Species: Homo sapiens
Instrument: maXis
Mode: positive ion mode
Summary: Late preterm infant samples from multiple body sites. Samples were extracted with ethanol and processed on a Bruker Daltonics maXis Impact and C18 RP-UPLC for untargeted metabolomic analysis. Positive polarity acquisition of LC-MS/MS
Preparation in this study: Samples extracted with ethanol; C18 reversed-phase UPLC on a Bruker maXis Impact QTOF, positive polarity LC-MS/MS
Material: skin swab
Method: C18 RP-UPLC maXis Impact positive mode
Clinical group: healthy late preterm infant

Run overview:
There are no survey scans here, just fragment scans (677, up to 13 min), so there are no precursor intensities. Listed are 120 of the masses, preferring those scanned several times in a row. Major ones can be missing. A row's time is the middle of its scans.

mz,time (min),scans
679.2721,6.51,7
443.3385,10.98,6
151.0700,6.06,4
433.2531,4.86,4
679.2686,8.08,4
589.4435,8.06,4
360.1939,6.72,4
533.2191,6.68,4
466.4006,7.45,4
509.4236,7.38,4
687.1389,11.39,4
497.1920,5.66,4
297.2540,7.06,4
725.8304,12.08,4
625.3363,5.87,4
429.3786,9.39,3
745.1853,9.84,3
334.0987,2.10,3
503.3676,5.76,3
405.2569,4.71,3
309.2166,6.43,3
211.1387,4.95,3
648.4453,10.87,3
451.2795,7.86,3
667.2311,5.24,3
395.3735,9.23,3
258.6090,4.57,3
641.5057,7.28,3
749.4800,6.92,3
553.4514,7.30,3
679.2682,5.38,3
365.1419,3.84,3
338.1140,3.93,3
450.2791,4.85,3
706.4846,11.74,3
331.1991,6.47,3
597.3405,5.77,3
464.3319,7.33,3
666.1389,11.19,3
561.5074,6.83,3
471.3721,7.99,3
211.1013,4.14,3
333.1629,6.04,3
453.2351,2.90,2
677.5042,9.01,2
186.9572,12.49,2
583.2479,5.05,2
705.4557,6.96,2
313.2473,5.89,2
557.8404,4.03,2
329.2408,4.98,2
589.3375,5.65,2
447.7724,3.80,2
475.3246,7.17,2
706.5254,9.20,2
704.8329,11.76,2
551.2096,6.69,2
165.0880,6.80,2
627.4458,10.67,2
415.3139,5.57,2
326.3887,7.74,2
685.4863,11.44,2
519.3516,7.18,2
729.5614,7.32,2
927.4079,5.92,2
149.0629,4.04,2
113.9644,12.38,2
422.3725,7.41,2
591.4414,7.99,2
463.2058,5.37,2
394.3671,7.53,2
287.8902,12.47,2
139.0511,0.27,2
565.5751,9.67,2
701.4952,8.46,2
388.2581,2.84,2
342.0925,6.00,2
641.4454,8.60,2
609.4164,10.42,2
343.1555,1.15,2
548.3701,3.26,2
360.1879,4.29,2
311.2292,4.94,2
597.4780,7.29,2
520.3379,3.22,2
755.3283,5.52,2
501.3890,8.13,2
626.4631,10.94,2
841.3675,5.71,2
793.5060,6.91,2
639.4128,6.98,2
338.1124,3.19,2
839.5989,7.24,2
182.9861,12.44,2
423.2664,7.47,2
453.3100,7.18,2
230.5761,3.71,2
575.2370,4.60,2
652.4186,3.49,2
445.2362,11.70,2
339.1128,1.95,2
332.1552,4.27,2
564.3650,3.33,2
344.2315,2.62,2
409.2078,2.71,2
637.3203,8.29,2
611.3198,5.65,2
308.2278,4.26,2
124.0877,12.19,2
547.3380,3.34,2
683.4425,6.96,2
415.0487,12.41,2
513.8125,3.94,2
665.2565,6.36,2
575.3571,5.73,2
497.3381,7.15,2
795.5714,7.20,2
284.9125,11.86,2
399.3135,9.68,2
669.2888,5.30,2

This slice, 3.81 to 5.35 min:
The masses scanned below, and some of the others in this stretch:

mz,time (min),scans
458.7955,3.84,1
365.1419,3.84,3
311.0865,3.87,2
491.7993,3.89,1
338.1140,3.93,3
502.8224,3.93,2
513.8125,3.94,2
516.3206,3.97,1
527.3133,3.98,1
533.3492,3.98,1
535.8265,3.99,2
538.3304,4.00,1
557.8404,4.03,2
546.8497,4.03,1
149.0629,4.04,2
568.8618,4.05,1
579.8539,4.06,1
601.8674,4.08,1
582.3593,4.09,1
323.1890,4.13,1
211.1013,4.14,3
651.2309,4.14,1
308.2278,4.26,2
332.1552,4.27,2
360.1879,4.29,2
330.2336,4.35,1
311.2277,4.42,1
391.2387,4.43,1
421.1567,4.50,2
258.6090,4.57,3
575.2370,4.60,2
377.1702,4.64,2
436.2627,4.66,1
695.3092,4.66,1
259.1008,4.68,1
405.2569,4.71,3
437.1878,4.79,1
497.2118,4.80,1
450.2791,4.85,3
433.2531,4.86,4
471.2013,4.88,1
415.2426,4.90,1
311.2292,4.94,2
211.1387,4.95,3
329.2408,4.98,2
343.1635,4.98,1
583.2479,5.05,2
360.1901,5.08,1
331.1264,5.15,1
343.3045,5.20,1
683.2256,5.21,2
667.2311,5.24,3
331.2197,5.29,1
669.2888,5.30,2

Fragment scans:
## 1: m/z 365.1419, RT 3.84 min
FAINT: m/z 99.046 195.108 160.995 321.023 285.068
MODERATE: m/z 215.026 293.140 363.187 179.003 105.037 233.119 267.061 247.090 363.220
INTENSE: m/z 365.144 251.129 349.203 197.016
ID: By mass alone: 99.046 C5H7O2+.

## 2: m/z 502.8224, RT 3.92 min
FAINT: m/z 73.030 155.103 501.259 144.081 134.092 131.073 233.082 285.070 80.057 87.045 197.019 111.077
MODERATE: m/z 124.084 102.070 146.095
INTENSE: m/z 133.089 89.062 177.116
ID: By mass alone: 87.045 C4H7O2+, 73.030 C3H5O2+.

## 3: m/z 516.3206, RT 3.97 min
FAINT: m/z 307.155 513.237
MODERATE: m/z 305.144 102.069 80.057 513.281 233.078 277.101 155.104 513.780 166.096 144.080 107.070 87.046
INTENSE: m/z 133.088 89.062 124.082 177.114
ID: Ion formula probably C26H46NO9+. This scan alone may not settle the call.
Peaks:
  87.046 C4H7O2+
  89.062 C4H9O2+
  107.070 C4H11O3+
  144.080 C10H10N+
  177.114 C8H17O4+

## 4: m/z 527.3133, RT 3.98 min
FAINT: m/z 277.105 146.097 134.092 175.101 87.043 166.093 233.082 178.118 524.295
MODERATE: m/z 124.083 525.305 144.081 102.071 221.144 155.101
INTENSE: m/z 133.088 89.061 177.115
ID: Ion formula probably C24H47O12+. This scan alone may not settle the call. Much of the strong signal is not assigned to this ion.

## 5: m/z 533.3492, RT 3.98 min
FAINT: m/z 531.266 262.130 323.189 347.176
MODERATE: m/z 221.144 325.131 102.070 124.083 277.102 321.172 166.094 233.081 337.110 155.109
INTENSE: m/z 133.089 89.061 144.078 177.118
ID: By mass alone: 89.061 C4H9O2+. Possible markers: 89.061 (polyethylene glycol unit).

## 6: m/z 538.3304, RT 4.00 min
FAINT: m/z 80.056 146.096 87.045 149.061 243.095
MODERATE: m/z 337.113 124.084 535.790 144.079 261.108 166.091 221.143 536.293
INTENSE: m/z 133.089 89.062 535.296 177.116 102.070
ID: By mass alone: 87.045 C4H7O2+.

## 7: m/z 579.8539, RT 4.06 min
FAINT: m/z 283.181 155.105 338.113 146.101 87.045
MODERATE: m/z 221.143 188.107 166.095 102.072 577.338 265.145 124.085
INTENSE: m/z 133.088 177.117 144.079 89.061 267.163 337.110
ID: By mass alone: 89.061 C4H9O2+, 87.045 C4H7O2+. Possible markers: 89.061 (polyethylene glycol unit).

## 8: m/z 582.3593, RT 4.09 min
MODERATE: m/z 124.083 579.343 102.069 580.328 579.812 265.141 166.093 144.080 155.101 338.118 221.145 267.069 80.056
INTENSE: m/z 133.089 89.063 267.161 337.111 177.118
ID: Ion formula probably C38H48NO4+. Another ion of the same compound would help confirm this.
Peaks:
  144.080 C10H10N+
  267.161 C15H23O4+
  338.118 C23H16NO2+

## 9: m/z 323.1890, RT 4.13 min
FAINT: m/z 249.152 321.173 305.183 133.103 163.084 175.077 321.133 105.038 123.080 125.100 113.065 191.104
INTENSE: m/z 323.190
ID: Ion formula probably C18H27O5+. This scan alone may not settle the call.

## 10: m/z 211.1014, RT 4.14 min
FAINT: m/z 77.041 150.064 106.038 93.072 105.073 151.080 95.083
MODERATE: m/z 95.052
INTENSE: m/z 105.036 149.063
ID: Formula candidates: C8H19O4S+, score 0.12.

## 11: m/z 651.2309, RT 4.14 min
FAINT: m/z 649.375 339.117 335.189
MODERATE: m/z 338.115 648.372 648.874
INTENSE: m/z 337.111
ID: Formula candidates: C31H39O15+, score 0.19.

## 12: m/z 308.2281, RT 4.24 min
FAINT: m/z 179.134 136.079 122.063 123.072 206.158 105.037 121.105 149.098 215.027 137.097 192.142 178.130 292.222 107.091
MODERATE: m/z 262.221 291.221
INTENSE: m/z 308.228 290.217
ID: Precursor loses H2O to 290.217, CH2O2 to 262.221.

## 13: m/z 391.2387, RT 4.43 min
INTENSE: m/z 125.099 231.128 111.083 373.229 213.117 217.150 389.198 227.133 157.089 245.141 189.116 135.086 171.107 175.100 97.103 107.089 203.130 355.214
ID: Precursor loses H2O to 373.229. By mass alone: 111.083 C7H11O+, 97.103 C7H13+.

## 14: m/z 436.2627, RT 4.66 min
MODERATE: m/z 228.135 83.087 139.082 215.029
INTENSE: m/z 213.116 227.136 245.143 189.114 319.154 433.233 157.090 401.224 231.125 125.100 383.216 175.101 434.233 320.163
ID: Precursor loses H2O + NH3 to 401.224. By mass alone: 83.087 C6H11+.

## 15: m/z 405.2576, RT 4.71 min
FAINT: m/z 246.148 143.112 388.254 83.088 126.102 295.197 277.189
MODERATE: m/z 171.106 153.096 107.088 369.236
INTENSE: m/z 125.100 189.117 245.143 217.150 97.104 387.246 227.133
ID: Precursor loses H2O to 387.246, 2 H2O to 369.236.

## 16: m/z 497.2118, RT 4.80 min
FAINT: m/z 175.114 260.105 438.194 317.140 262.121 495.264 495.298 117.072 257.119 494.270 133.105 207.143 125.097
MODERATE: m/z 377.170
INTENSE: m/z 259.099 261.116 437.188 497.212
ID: Precursor loses C2H4O2 to 437.188. Formula candidates: C27H33N2O5S+, score 0.09.

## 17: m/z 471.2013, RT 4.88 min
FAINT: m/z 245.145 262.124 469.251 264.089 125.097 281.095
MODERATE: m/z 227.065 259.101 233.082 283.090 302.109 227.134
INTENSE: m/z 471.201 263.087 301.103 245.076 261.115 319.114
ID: C24H32NaO8+; most likely C24H32O8 as [M+Na]+. No structure assigned. This scan alone may not settle the call.
Peaks:
  125.097 C8H13O+
  245.076 C12H14NaO4+
  261.115 C15H17O4+
  263.087 C12H16NaO5+
  301.103 C15H18NaO5+
  319.114 C15H20NaO6+
  471.201 precursor

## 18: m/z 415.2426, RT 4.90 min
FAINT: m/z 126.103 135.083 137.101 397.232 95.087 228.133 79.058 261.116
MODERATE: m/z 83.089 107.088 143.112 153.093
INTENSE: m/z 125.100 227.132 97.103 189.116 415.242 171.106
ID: Ion formula probably C23H36NaO5+. Another ion of the same compound would help confirm this. Much of the strong signal is not assigned to this ion.

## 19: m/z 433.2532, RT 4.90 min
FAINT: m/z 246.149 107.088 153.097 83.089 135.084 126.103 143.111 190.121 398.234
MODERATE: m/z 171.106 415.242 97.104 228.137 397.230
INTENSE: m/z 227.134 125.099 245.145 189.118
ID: Precursor loses H2O to 415.242, 2 H2O to 397.230.

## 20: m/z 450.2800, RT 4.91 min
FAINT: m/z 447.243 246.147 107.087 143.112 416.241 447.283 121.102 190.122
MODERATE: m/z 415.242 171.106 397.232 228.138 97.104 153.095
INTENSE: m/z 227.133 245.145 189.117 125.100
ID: Precursor loses H2O + NH3 to 415.242. By mass alone: 107.087 C8H11+.

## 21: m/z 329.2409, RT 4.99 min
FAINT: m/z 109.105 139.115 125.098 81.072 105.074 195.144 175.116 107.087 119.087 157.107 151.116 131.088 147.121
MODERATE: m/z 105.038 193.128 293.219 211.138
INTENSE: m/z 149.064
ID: Precursor loses 2 H2O to 293.219. By mass alone: 125.098 C8H13O+, 107.087 C8H11+.

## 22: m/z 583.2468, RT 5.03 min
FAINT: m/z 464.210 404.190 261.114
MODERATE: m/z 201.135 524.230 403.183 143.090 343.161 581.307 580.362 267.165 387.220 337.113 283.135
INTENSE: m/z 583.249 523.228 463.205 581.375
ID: Precursor loses C2H4O2 to 523.228, C6H12O6 to 403.183.

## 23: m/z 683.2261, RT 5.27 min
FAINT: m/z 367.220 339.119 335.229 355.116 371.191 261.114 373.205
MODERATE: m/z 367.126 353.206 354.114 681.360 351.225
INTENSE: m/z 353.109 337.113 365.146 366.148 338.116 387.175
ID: Formula candidates: C25H39N4O18+, score 0.09.

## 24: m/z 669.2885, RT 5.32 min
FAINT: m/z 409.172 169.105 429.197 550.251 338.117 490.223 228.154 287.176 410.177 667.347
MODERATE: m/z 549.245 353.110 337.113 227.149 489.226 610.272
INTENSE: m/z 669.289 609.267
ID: Precursor loses C2H4O2 to 609.267, C6H12O6 to 489.226.

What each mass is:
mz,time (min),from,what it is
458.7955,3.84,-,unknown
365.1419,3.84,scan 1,unknown
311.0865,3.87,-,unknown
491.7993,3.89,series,"likely a PEG-type polymer or detergent, in a series 44.026 Da apart in neutral mass"
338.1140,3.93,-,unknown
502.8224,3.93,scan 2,unknown
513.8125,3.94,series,"likely a PEG-type polymer or detergent, in a series 44.026 Da apart in neutral mass"
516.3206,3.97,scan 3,tentatively C26H46NO9+
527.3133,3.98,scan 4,tentatively C24H47O12+ (the spectrum may be mixed)
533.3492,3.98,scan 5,unknown
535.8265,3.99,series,"likely a PEG-type polymer or detergent, in a series 44.026 Da apart in neutral mass"
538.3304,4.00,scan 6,unknown
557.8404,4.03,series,"likely a PEG-type polymer or detergent, in a series 44.026 Da apart in neutral mass"
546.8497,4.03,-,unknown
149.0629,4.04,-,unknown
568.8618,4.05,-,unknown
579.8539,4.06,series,"likely a PEG-type polymer or detergent, in a series 44.026 Da apart in neutral mass"
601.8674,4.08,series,"likely a PEG-type polymer or detergent, in a series 44.026 Da apart in neutral mass"
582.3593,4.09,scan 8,tentatively C38H48NO4+
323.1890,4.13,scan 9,tentatively C18H27O5+
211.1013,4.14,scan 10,unknown
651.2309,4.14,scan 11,unknown
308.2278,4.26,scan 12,unknown
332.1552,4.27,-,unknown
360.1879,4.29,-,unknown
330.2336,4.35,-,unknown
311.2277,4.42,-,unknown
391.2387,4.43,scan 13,unknown
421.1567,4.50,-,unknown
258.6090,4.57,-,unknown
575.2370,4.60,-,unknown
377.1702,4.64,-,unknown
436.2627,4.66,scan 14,unknown
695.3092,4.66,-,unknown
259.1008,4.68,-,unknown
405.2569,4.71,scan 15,unknown
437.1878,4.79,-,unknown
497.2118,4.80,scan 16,unknown
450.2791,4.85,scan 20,unknown
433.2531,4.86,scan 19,unknown
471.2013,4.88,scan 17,probably C24H32O8 [M+Na]+
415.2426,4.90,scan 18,tentatively C23H36NaO5+ (the spectrum may be mixed)
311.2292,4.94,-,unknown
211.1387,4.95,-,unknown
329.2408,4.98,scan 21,unknown
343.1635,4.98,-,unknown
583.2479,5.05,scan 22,unknown
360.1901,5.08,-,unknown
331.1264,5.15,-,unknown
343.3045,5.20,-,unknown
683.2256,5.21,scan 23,unknown
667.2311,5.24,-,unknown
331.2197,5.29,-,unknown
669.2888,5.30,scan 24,unknown